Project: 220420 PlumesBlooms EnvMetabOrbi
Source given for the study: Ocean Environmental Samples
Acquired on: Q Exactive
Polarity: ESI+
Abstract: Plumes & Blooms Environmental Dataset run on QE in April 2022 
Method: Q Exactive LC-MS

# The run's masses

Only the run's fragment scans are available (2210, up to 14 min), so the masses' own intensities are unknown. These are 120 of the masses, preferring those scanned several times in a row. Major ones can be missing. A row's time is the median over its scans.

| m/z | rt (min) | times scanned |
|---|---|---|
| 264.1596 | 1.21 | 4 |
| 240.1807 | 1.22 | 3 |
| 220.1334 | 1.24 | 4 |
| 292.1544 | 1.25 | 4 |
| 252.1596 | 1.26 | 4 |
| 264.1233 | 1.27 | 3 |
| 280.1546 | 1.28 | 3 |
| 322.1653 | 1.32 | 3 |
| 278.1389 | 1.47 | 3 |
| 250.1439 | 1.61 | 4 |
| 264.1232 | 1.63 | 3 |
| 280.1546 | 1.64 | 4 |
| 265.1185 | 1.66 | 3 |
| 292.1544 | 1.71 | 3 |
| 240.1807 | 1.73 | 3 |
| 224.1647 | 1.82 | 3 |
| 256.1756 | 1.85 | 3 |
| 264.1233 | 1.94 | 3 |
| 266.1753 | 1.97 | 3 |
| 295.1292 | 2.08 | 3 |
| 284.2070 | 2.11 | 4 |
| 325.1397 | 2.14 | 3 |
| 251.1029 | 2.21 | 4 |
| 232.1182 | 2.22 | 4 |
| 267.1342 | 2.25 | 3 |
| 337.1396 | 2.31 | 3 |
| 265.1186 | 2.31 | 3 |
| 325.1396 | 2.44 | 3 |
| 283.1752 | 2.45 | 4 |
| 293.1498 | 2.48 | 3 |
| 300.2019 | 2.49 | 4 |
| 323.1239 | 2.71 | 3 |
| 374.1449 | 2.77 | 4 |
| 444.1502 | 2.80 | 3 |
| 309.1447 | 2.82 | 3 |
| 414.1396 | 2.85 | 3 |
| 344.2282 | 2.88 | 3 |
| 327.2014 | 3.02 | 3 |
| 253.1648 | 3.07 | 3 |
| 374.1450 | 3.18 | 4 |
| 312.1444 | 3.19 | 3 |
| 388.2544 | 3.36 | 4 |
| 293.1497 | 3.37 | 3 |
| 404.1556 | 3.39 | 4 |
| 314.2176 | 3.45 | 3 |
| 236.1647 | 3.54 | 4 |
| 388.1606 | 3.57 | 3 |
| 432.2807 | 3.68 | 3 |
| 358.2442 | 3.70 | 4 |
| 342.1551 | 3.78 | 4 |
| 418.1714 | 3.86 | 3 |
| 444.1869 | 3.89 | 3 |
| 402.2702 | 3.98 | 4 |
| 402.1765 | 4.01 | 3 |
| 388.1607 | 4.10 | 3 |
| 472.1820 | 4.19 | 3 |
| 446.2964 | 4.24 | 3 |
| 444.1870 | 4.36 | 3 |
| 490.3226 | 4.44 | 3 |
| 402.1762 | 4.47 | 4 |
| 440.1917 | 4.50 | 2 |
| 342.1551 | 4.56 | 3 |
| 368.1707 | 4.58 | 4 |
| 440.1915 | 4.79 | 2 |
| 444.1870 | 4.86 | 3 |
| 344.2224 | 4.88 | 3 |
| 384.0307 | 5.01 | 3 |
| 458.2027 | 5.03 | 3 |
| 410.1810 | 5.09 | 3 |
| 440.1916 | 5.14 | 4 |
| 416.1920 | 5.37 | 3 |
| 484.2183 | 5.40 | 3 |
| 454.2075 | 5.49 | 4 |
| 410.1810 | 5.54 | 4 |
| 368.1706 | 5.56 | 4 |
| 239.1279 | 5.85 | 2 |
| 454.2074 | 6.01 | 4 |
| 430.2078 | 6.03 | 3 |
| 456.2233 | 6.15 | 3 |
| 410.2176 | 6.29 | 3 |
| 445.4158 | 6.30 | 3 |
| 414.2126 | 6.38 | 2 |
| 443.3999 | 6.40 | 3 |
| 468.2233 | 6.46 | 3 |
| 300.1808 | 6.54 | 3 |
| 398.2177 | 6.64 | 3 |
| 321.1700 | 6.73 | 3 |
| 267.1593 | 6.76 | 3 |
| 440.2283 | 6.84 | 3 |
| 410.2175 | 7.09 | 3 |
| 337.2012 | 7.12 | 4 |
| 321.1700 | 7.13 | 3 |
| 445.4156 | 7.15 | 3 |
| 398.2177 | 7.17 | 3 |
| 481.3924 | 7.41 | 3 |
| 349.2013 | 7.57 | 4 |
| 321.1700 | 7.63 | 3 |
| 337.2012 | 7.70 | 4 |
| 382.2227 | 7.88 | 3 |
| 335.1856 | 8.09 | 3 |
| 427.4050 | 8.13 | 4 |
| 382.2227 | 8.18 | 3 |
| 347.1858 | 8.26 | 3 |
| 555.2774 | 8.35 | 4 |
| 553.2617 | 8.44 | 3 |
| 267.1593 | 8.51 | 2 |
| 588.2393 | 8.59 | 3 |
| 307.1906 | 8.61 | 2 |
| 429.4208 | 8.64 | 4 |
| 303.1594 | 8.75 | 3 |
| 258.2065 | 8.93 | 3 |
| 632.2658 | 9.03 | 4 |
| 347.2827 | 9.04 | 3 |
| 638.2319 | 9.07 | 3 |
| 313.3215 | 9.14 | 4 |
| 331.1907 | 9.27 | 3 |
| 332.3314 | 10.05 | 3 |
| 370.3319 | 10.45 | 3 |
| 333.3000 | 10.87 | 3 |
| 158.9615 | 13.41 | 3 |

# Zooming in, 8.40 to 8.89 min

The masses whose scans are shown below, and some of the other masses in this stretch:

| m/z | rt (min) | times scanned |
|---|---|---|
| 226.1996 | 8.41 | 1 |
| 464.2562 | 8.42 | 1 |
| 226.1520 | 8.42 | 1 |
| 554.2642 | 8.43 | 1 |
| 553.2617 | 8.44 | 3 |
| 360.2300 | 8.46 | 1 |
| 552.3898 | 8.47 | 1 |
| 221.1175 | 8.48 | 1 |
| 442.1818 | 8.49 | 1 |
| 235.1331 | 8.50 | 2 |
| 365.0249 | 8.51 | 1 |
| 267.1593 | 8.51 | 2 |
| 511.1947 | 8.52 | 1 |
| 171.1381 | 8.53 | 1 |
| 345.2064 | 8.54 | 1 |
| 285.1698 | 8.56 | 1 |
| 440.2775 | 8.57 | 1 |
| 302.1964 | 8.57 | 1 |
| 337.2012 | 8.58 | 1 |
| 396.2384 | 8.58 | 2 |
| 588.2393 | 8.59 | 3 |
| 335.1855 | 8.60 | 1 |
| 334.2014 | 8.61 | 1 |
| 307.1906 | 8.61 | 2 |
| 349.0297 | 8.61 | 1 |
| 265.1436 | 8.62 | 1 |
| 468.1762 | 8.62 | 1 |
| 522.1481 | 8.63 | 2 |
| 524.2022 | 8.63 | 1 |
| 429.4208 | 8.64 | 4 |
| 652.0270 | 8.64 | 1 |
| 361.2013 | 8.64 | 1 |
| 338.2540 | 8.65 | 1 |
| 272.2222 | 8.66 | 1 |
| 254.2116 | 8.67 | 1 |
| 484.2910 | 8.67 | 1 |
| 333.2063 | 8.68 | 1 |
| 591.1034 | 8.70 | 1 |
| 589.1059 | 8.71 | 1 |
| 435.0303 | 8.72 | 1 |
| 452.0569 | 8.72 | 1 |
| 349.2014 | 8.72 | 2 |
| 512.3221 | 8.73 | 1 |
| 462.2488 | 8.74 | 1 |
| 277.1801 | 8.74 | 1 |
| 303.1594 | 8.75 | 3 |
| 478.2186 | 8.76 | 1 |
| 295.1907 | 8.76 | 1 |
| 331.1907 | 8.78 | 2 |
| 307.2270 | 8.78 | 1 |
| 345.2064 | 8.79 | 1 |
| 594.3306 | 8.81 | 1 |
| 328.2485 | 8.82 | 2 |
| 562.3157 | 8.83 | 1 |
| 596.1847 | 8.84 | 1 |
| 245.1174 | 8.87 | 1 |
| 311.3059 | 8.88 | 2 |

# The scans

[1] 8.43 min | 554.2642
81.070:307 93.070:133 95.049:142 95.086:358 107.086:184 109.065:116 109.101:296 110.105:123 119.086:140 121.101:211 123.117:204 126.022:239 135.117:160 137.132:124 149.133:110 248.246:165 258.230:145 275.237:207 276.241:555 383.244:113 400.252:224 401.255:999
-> Fragments with one fitting formula: 149.133 C11H17+, 137.132 C10H17+, 135.117 C10H15+, 123.117 C9H15+, 121.101 C9H13+, 119.086 C9H11+, 109.101 C8H13+, 109.065 C7H9O+, 107.086 C8H11+, 95.086 C7H11+, 95.049 C6H7O+, 93.070 C7H9+, 81.070 C6H9+. No formula scored well. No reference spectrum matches.

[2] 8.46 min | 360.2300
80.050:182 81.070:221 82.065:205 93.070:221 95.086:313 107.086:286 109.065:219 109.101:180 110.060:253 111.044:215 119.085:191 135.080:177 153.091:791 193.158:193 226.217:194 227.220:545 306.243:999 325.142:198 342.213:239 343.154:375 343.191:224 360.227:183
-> Fragments with one fitting formula: 153.091 C9H13O2+, 119.085 C9H11+, 111.044 C6H7O2+, 110.060 C6H8NO+, 109.101 C8H13+, 109.065 C7H9O+, 107.086 C8H11+, 95.086 C7H11+, 93.070 C7H9+, 82.065 C5H8N+, 81.070 C6H9+, 80.050 C5H6N+. No formula scored well. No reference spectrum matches.

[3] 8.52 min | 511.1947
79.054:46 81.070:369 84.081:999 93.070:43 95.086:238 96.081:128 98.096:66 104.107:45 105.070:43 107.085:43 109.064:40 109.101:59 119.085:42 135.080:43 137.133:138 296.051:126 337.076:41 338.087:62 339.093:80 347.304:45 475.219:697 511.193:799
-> Losses from the precursor: HCl to 475.219. Fragments with one fitting formula: 137.133 C10H17+, 109.101 C8H13+, 98.096 C6H12N+, 96.081 C6H10N+, 95.086 C7H11+, 84.081 C5H10N+, 81.070 C6H9+. No formula scored well. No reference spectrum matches.

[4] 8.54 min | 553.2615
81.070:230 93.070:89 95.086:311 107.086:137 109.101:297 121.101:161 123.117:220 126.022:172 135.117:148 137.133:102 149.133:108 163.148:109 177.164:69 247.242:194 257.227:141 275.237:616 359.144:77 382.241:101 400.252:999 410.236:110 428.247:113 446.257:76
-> Fragments with one fitting formula: 163.148 C12H19+, 149.133 C11H17+, 137.133 C10H17+, 135.117 C10H15+, 123.117 C9H15+, 121.101 C9H13+, 109.101 C8H13+, 107.086 C8H11+, 95.086 C7H11+, 93.070 C7H9+, 81.070 C6H9+. No formula scored well. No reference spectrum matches.

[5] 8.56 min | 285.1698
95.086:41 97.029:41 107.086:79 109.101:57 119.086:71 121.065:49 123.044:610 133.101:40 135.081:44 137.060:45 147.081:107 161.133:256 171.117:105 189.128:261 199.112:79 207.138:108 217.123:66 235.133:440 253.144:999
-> Likely formula C15H24O5 ([M+H]+, ion C15H25O5+). (p = 0.98).
Annotated peaks: m/z 95.086 C7H11+; m/z 97.029 C5H5O2+; m/z 107.086 C8H11+; m/z 109.101 C8H13+; m/z 119.086 C9H11+; m/z 121.065 C8H9O+; m/z 123.044 C7H7O2+; m/z 133.101 C10H13+; m/z 135.081 C9H11O+; m/z 137.060 C8H9O2+; m/z 147.081 C10H11O+; m/z 161.133 C12H17+; m/z 171.117 C13H15+; m/z 189.128 C13H17O+; m/z 199.112 C14H15O+; m/z 207.138 C13H19O2+ (C2H6O3 lost); m/z 217.123 C14H17O2+; m/z 235.133 C14H19O3+; m/z 253.144 C14H21O4+ (CH4O lost)

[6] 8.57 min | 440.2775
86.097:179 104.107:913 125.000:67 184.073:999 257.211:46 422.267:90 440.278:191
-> lysophosphatidylcholine; LPC 12:0; C20H42NO7P; [M+H]+.
Annotated peaks: m/z 86.097 C5H12N+; m/z 104.107 C5H14NO+; m/z 125.000 C2H6O4P+; m/z 184.073 C5H15NO4P+; m/z 257.211 C15H29O3+; m/z 422.267 C20H41NO6P+ (H2O lost); m/z 440.278 C20H43NO7P+ precursor

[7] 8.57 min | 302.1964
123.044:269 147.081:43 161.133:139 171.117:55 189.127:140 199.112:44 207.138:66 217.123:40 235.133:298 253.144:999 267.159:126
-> Elutes with scan 5, and together they fit one molecule, C15H24O5, as [M+H]+ there and [M+NH4]+ here. The ion is then C15H28NO5+.
Annotated peaks: m/z 123.044 C7H7O2+; m/z 147.081 C10H11O+; m/z 161.133 C12H17+; m/z 171.117 C13H15+; m/z 189.127 C13H17O+; m/z 199.112 C14H15O+; m/z 207.138 C13H19O2+; m/z 217.123 C14H17O2+; m/z 235.133 C14H19O3+; m/z 253.144 C14H21O4+; m/z 267.159 C15H23O4+ (H2O + NH3 lost)

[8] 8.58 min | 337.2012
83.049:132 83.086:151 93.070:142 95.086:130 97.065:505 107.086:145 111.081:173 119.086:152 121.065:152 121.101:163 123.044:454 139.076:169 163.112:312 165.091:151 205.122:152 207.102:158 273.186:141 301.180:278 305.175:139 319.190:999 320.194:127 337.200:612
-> The ion is C19H29O5+. (p = 1.00).
Annotated peaks: m/z 83.049 C5H7O+; m/z 83.086 C6H11+; m/z 93.070 C7H9+; m/z 95.086 C7H11+; m/z 97.065 C6H9O+; m/z 107.086 C8H11+; m/z 111.081 C7H11O+; m/z 119.086 C9H11+; m/z 121.065 C8H9O+; m/z 121.101 C9H13+; m/z 123.044 C7H7O2+; m/z 139.076 C8H11O2+; m/z 163.112 C11H15O+; m/z 165.091 C10H13O2+; m/z 205.122 C13H17O2+; m/z 207.102 C12H15O3+; m/z 273.186 C18H25O2+ (CH2O2 + H2O lost); m/z 301.180 C19H25O3+ (2 H2O lost); m/z 305.175 C18H25O4+ (CH4O lost); m/z 319.190 C19H27O4+ (H2O lost); m/z 337.200 C19H29O5+ precursor

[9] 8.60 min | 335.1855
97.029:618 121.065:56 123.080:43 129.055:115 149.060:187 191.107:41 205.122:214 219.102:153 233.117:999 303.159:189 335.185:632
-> The ion is C19H27O5+. (p = 1.00).
Annotated peaks: m/z 97.029 C5H5O2+; m/z 121.065 C8H9O+; m/z 123.080 C8H11O+; m/z 129.055 C6H9O3+; m/z 149.060 C9H9O2+; m/z 191.107 C12H15O2+; m/z 205.122 C13H17O2+; m/z 219.102 C13H15O3+; m/z 233.117 C14H17O3+; m/z 303.159 C18H23O4+ (CH4O lost); m/z 335.185 C19H27O5+ precursor

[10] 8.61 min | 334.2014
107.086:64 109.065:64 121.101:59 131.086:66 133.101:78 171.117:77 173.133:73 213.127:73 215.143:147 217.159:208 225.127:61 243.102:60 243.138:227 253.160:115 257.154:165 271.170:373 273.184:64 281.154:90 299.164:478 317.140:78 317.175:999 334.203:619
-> Likely formula C19H24O4 ([M+NH4]+, ion C19H28NO4+). (p = 0.93).
Annotated peaks: m/z 107.086 C8H11+; m/z 109.065 C7H9O+; m/z 121.101 C9H13+; m/z 131.086 C10H11+; m/z 133.101 C10H13+; m/z 171.117 C13H15+; m/z 173.133 C13H17+; m/z 213.127 C15H17O+; m/z 215.143 C15H19O+; m/z 217.159 C15H21O+; m/z 225.127 C16H17O+; m/z 243.138 C16H19O2+ (C3H9NO2 lost); m/z 253.160 C18H21O+; m/z 257.154 C17H21O2+ (C2H7NO2 lost); m/z 271.170 C18H23O2+ (CH5NO2 lost); m/z 281.154 C19H21O2+ (2 H2O + NH3 lost); m/z 299.164 C19H23O3+ (H2O + NH3 lost); m/z 317.175 C19H25O4+ (NH3 lost); m/z 334.203 C19H28NO4+ precursor

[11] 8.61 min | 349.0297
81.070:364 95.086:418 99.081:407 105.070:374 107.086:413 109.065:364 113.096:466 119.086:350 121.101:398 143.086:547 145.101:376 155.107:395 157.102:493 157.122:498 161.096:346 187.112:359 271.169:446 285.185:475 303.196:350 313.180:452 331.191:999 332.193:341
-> Fragments with one fitting formula: 145.101 C11H13+, 143.086 C11H11+, 121.101 C9H13+, 119.086 C9H11+, 113.096 C7H13O+, 109.065 C7H9O+, 107.086 C8H11+, 105.070 C8H9+, 99.081 C6H11O+, 95.086 C7H11+, 81.070 C6H9+. No formula scored well. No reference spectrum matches.

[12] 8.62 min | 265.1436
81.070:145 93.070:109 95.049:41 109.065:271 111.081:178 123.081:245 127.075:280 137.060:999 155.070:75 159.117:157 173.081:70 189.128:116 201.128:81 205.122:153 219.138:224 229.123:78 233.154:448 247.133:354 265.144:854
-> The ion is C15H21O4+. (p = 1.00).
Annotated peaks: m/z 81.070 C6H9+; m/z 93.070 C7H9+; m/z 95.049 C6H7O+; m/z 109.065 C7H9O+; m/z 111.081 C7H11O+; m/z 123.081 C8H11O+; m/z 127.075 C7H11O2+; m/z 137.060 C8H9O2+; m/z 155.070 C8H11O3+; m/z 159.117 C12H15+; m/z 173.081 C8H13O4+ (C7H8 lost); m/z 189.128 C13H17O+ (C2H4O3 lost); m/z 201.128 C14H17O+ (CH2O2 + H2O lost); m/z 205.122 C13H17O2+ (C2H4O2 lost); m/z 219.138 C14H19O2+ (CH2O2 lost); m/z 229.123 C15H17O2+ (2 H2O lost); m/z 247.133 C15H19O3+ (H2O lost); m/z 265.144 C15H21O4+ precursor

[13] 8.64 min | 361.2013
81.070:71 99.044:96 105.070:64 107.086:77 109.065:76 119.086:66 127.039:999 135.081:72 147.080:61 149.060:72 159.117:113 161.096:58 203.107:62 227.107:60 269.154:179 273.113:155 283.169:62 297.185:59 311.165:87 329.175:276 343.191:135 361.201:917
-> The ion is C21H29O5+. (p = 1.00).
Annotated peaks: m/z 81.070 C6H9+; m/z 99.044 C5H7O2+; m/z 105.070 C8H9+; m/z 107.086 C8H11+; m/z 109.065 C7H9O+; m/z 119.086 C9H11+; m/z 127.039 C6H7O3+; m/z 135.081 C9H11O+; m/z 147.080 C10H11O+; m/z 149.060 C9H9O2+; m/z 159.117 C12H15+; m/z 161.096 C11H13O+; m/z 203.107 C13H15O2+; m/z 227.107 C15H15O2+; m/z 269.154 C18H21O2+ (C3H8O3 lost); m/z 273.113 C16H17O4+ (C5H12O lost); m/z 283.169 C19H23O2+ (C2H6O3 lost); m/z 297.185 C20H25O2+ (CH2O2 + H2O lost); m/z 311.165 C20H23O3+; m/z 329.175 C20H25O4+ (CH4O lost); m/z 343.191 C21H27O4+ (H2O lost); m/z 361.201 C21H29O5+ precursor

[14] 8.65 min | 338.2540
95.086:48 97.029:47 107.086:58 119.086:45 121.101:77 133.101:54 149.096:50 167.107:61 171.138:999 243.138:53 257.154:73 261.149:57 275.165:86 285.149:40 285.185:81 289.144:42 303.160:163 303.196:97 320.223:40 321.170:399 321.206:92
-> Likely formula C16H32O6 ([M+NH4]+, ion C16H36NO6+). (p = 0.96).
Ranked candidates for C16H32O6 [M+NH4]+: 2-[2-[2-(2-hydroxyethoxy)ethoxy]ethoxy]ethyl octanoate, CCCCCCCC(=O)OCCOCCOCCOCCO 27%; other 73%
Annotated peaks: m/z 95.086 C7H11+; m/z 97.029 C5H5O2+; m/z 107.086 C8H11+; m/z 119.086 C9H11+; m/z 121.101 C9H13+; m/z 133.101 C10H13+; m/z 149.096 C10H13O+; m/z 167.107 C10H15O2+; m/z 171.138 C10H19O2+

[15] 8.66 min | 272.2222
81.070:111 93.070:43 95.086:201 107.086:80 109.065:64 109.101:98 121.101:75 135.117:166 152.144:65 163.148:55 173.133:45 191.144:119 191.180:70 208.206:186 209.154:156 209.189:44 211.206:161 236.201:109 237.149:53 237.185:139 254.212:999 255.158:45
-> Likely formula C15H29NO3 ([M+H]+, ion C15H30NO3+). (p = 0.95).
Ranked candidates for C15H29NO3 [M+H]+: 15-amino-15-oxopentadecanoic acid, NC(=O)CCCCCCCCCCCCCC(=O)O (in silico) 16%; other 84%
Annotated peaks: m/z 81.070 C6H9+; m/z 93.070 C7H9+; m/z 95.086 C7H11+; m/z 107.086 C8H11+; m/z 109.065 C7H9O+; m/z 109.101 C8H13+; m/z 121.101 C9H13+; m/z 135.117 C10H15+; m/z 152.144 C10H18N+; m/z 163.148 C12H19+; m/z 173.133 C13H17+; m/z 191.144 C13H19O+; m/z 191.180 C14H23+; m/z 208.206 C14H26N+ (CH2O2 + H2O lost); m/z 209.154 C13H21O2+; m/z 211.206 C14H27O+ (CH3NO2 lost); m/z 236.201 C15H26NO+ (2 H2O lost); m/z 237.185 C15H25O2+ (H2O + NH3 lost); m/z 254.212 C15H28NO2+ (H2O lost)

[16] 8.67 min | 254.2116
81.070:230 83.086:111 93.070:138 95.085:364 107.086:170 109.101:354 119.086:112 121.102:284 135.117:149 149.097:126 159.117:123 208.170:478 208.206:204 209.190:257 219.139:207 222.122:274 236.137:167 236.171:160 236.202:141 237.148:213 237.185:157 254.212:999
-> Comes out with scan 15, and together they fit one molecule, C15H29NO3, as [M+H]+ there and [M+H-H2O]+ here. So this ion is probably C15H28NO2+.
Annotated peaks: m/z 81.070 C6H9+; m/z 83.086 C6H11+; m/z 93.070 C7H9+; m/z 95.085 C7H11+; m/z 107.086 C8H11+; m/z 109.101 C8H13+; m/z 119.086 C9H11+; m/z 121.102 C9H13+; m/z 135.117 C10H15+; m/z 159.117 C12H15+; m/z 208.170 C13H22NO+ (C2H6O lost); m/z 208.206 C14H26N+ (CH2O2 lost); m/z 209.190 C14H25O+ (CH3NO lost); m/z 236.202 C15H26NO+ (H2O lost); m/z 237.185 C15H25O2+ (NH3 lost); m/z 254.212 C15H28NO2+ precursor

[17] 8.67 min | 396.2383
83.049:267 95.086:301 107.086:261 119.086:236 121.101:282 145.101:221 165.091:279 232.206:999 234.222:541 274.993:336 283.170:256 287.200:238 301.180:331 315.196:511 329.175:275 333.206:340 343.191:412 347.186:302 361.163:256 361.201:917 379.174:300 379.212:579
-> The ion is C21H34NO6+. (p = 0.99).
Annotated peaks: m/z 83.049 C5H7O+; m/z 95.086 C7H11+; m/z 107.086 C8H11+; m/z 119.086 C9H11+; m/z 121.101 C9H13+; m/z 145.101 C11H13+; m/z 165.091 C10H13O2+; m/z 232.206 C16H26N+; m/z 234.222 C16H28N+; m/z 283.170 C19H23O2+; m/z 287.200 C19H27O2+; m/z 301.180 C19H25O3+; m/z 315.196 C20H27O3+; m/z 329.175 C20H25O4+; m/z 333.206 C20H29O4+ (CH5NO2 lost); m/z 343.191 C21H27O4+ (2 H2O + NH3 lost); m/z 347.186 C20H27O5+; m/z 361.201 C21H29O5+ (H2O + NH3 lost); m/z 379.212 C21H31O6+ (NH3 lost)

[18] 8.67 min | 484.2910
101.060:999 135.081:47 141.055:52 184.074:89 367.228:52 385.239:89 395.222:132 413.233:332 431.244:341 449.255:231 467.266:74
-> Likely formula C25H38O8 ([M+NH4]+, ion C25H42NO8+). (p = 0.95).
Annotated peaks: m/z 101.060 C5H9O2+; m/z 135.081 C9H11O+; m/z 141.055 C7H9O3+; m/z 367.228 C24H31O3+; m/z 385.239 C24H33O4+; m/z 395.222 C25H31O4+; m/z 413.233 C25H33O5+; m/z 431.244 C25H35O6+ (2 H2O + NH3 lost); m/z 449.255 C25H37O7+ (H2O + NH3 lost)

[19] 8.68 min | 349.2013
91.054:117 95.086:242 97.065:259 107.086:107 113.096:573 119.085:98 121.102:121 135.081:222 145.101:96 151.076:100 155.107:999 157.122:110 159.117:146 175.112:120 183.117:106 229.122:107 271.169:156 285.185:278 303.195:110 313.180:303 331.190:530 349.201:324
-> Likely formula C20H28O5 ([M+H]+, ion C20H29O5+). (p = 0.84).
Annotated peaks: m/z 91.054 C7H7+; m/z 95.086 C7H11+; m/z 97.065 C6H9O+; m/z 107.086 C8H11+; m/z 113.096 C7H13O+; m/z 119.085 C9H11+; m/z 121.102 C9H13+; m/z 135.081 C9H11O+; m/z 145.101 C11H13+; m/z 151.076 C9H11O2+; m/z 155.107 C9H15O2+; m/z 157.122 C9H17O2+; m/z 159.117 C12H15+; m/z 175.112 C12H15O+; m/z 183.117 C14H15+; m/z 229.122 C15H17O2+; m/z 271.169 C18H23O2+ (C2H6O3 lost); m/z 285.185 C19H25O2+ (CH2O2 + H2O lost); m/z 303.195 C19H27O3+ (CH2O2 lost); m/z 313.180 C20H25O3+ (2 H2O lost); m/z 331.190 C20H27O4+ (H2O lost); m/z 349.201 C20H29O5+ precursor

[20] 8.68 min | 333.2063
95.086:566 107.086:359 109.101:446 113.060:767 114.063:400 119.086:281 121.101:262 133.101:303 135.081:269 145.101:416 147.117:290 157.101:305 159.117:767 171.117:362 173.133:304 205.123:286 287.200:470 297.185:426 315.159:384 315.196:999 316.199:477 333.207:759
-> The ion is C20H29O4+. (p = 1.00).
Annotated peaks: m/z 95.086 C7H11+; m/z 107.086 C8H11+; m/z 109.101 C8H13+; m/z 113.060 C6H9O2+; m/z 119.086 C9H11+; m/z 121.101 C9H13+; m/z 133.101 C10H13+; m/z 135.081 C9H11O+; m/z 145.101 C11H13+; m/z 147.117 C11H15+; m/z 157.101 C12H13+; m/z 159.117 C12H15+; m/z 171.117 C13H15+; m/z 173.133 C13H17+; m/z 205.123 C13H17O2+; m/z 287.200 C19H27O2+ (CH2O2 lost); m/z 297.185 C20H25O2+ (2 H2O lost); m/z 315.196 C20H27O3+ (H2O lost); m/z 333.207 C20H29O4+ precursor

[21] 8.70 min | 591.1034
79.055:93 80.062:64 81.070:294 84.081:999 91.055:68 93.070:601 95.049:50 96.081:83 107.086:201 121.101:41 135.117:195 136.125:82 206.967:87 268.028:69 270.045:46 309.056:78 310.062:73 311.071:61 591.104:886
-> Fragments with one fitting formula: 135.117 C10H15+, 107.086 C8H11+, 96.081 C6H10N+, 95.049 C6H7O+, 93.070 C7H9+, 91.055 C7H7+, 84.081 C5H10N+, 81.070 C6H9+, 79.055 C6H7+. No formula scored well. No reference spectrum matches.

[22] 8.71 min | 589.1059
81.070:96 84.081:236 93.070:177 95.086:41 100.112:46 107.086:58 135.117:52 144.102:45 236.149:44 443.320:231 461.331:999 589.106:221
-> Fragments with one fitting formula: 135.117 C10H15+, 107.086 C8H11+, 93.070 C7H9+, 84.081 C5H10N+, 81.070 C6H9+. No formula scored well. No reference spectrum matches.

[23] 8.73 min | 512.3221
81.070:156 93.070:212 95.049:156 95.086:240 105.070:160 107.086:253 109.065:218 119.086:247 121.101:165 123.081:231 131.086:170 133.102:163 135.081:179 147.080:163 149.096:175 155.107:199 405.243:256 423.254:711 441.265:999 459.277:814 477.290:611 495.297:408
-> Likely formula C27H42O8 ([M+NH4]+, ion C27H46NO8+). (p = 0.97).
Annotated peaks: m/z 81.070 C6H9+; m/z 93.070 C7H9+; m/z 95.049 C6H7O+; m/z 95.086 C7H11+; m/z 105.070 C8H9+; m/z 107.086 C8H11+; m/z 109.065 C7H9O+; m/z 119.086 C9H11+; m/z 121.101 C9H13+; m/z 123.081 C8H11O+; m/z 131.086 C10H11+; m/z 133.102 C10H13+; m/z 135.081 C9H11O+; m/z 147.080 C10H11O+; m/z 149.096 C10H13O+; m/z 155.107 C9H15O2+; m/z 423.254 C27H35O4+; m/z 441.265 C27H37O5+; m/z 495.297 C27H43O8+ (NH3 lost)

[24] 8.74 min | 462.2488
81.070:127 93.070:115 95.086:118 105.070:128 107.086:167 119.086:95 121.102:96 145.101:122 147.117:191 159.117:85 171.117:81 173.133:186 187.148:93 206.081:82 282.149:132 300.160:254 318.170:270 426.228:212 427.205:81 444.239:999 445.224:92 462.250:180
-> Likely formula C25H35NO7 ([M+H]+, ion C25H36NO7+). (p = 0.71).
Annotated peaks: m/z 81.070 C6H9+; m/z 93.070 C7H9+; m/z 95.086 C7H11+; m/z 105.070 C8H9+; m/z 107.086 C8H11+; m/z 119.086 C9H11+; m/z 121.102 C9H13+; m/z 145.101 C11H13+; m/z 147.117 C11H15+; m/z 159.117 C12H15+; m/z 171.117 C13H15+; m/z 173.133 C13H17+; m/z 187.148 C14H19+; m/z 206.081 C11H12NO3+; m/z 282.149 C18H20NO2+; m/z 300.160 C18H22NO3+; m/z 318.170 C18H24NO4+; m/z 426.228 C25H32NO5+ (2 H2O lost); m/z 444.239 C25H34NO6+ (H2O lost); m/z 445.224 C25H33O7+ (NH3 lost); m/z 462.250 C25H36NO7+ precursor

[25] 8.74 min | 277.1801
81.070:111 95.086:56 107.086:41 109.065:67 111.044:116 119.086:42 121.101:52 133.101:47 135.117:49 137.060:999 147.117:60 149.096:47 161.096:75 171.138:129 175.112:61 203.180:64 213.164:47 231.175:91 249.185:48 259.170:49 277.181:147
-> The ion is C17H25O3+. (p = 1.00).
Annotated peaks: m/z 81.070 C6H9+; m/z 95.086 C7H11+; m/z 107.086 C8H11+; m/z 109.065 C7H9O+; m/z 111.044 C6H7O2+; m/z 119.086 C9H11+; m/z 121.101 C9H13+; m/z 133.101 C10H13+; m/z 135.117 C10H15+; m/z 137.060 C8H9O2+; m/z 147.117 C11H15+; m/z 149.096 C10H13O+; m/z 161.096 C11H13O+; m/z 171.138 C10H19O2+; m/z 175.112 C12H15O+; m/z 203.180 C15H23+ (C2H2O3 lost); m/z 213.164 C16H21+ (CH2O2 + H2O lost); m/z 231.175 C16H23O+ (CH2O2 lost); m/z 249.185 C16H25O2+ (CO lost); m/z 259.170 C17H23O2+ (H2O lost); m/z 277.181 C17H25O3+ precursor

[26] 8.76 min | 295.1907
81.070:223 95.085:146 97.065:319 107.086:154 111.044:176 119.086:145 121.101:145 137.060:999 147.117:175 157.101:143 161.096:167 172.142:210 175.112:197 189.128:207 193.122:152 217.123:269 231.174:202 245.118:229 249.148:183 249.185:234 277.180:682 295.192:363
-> Likely formula C17H26O4 ([M+H]+, ion C17H27O4+). (p = 0.73).
Annotated peaks: m/z 81.070 C6H9+; m/z 95.085 C7H11+; m/z 97.065 C6H9O+; m/z 107.086 C8H11+; m/z 111.044 C6H7O2+; m/z 119.086 C9H11+; m/z 121.101 C9H13+; m/z 137.060 C8H9O2+; m/z 147.117 C11H15+; m/z 157.101 C12H13+; m/z 161.096 C11H13O+; m/z 175.112 C12H15O+; m/z 189.128 C13H17O+; m/z 193.122 C12H17O2+; m/z 217.123 C14H17O2+; m/z 231.174 C16H23O+ (CH2O2 + H2O lost); m/z 249.148 C15H21O3+ (C2H6O lost); m/z 249.185 C16H25O2+ (CH2O2 lost); m/z 277.180 C17H25O3+ (H2O lost); m/z 295.192 C17H27O4+ precursor

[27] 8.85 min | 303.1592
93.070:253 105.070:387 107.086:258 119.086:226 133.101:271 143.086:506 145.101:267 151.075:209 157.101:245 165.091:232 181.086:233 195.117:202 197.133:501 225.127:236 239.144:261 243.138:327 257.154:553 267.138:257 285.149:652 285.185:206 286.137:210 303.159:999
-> The ion is C18H23O4+. (p = 1.00).
Annotated peaks: m/z 93.070 C7H9+; m/z 105.070 C8H9+; m/z 107.086 C8H11+; m/z 119.086 C9H11+; m/z 133.101 C10H13+; m/z 143.086 C11H11+; m/z 145.101 C11H13+; m/z 151.075 C9H11O2+; m/z 157.101 C12H13+; m/z 165.091 C10H13O2+; m/z 181.086 C10H13O3+; m/z 195.117 C15H15+; m/z 197.133 C15H17+; m/z 225.127 C16H17O+ (C2H6O3 lost); m/z 239.144 C17H19O+ (CH2O2 + H2O lost); m/z 243.138 C16H19O2+ (C2H4O2 lost); m/z 257.154 C17H21O2+ (CH2O2 lost); m/z 267.138 C18H19O2+ (2 H2O lost); m/z 285.149 C18H21O3+ (H2O lost); m/z 303.159 C18H23O4+ precursor

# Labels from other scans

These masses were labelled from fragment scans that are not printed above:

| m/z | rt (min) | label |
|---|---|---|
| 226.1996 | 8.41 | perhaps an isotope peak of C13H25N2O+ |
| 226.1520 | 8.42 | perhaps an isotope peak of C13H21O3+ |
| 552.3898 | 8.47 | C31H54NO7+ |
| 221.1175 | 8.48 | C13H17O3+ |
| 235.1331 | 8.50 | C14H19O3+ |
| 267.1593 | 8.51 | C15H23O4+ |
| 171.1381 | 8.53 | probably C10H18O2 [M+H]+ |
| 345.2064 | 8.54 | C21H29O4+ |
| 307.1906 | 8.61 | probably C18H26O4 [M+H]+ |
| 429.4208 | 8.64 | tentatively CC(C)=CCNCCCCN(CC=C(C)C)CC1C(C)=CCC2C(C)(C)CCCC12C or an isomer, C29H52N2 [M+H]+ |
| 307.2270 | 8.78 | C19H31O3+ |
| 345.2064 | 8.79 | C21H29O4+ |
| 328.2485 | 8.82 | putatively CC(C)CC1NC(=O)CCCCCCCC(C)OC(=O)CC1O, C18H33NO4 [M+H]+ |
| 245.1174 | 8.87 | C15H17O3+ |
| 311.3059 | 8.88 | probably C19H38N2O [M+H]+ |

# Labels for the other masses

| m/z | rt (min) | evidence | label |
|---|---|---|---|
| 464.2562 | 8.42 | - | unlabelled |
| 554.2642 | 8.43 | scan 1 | unlabelled |
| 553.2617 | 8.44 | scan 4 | unlabelled |
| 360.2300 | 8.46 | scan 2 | unlabelled |
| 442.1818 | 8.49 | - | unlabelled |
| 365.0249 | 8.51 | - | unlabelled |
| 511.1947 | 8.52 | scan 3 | unlabelled |
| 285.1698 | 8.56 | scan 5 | probably C15H24O5 [M+H]+ |
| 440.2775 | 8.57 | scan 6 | LPC 12:0, C20H42NO7P [M+H]+ |
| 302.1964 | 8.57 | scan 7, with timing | probably [M+NH4]+ of the molecule that gives 285.1698 (C15H24O5) |
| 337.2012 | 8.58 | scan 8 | C19H29O5+ |
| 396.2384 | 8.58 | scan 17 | C21H34NO6+ |
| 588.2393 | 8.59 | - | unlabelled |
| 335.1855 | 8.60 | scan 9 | C19H27O5+ |
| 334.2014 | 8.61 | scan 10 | probably C19H24O4 [M+NH4]+ |
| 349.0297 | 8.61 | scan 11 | unlabelled |
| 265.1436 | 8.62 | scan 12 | C15H21O4+ |
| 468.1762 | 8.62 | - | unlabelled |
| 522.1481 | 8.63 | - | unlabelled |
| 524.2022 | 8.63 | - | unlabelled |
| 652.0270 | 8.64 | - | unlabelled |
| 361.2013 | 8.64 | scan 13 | C21H29O5+ |
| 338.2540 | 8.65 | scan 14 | probably C16H32O6 [M+NH4]+ |
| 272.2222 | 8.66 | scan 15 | probably C15H29NO3 [M+H]+ |
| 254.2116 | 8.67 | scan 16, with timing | probably [M+H-H2O]+ of the molecule that gives 272.2222 (C15H29NO3) |
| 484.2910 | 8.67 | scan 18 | probably C25H38O8 [M+NH4]+ |
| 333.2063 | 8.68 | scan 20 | C20H29O4+ |
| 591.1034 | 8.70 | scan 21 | unlabelled |
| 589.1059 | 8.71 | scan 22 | unlabelled |
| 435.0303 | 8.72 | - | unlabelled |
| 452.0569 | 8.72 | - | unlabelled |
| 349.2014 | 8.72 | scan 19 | probably C20H28O5 [M+H]+ |
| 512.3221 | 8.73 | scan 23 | probably C27H42O8 [M+NH4]+ |
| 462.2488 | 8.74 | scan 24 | probably C25H35NO7 [M+H]+ |
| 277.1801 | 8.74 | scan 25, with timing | probably [M+H-H2O]+ of the molecule that gives 295.1907 (C17H26O4) |
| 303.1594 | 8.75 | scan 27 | C18H23O4+ |
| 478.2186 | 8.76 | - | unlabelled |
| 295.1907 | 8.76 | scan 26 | probably C17H26O4 [M+H]+ |
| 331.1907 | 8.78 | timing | probably [M+H-H2O]+ of the molecule that gives 349.2014 (C20H28O5) |
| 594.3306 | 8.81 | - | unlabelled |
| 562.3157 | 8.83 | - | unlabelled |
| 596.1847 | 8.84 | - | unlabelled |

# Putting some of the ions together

- At 8.56 min, 2 masses probably come from one molecule, C15H24O5: 285.1698 [M+H]+ and 302.1964 [M+NH4]+.
- At 8.66 min, 2 masses probably come from one molecule, C15H29NO3: 272.2222 [M+H]+ and 254.2116 [M+H-H2O]+.
- At 8.72 min, 2 masses probably come from one molecule, C20H28O5: 349.2014 [M+H]+ and 331.1907 [M+H-H2O]+.
- At 8.76 min, 2 masses probably come from one molecule, C17H26O4: 295.1907 [M+H]+ and 277.1801 [M+H-H2O]+.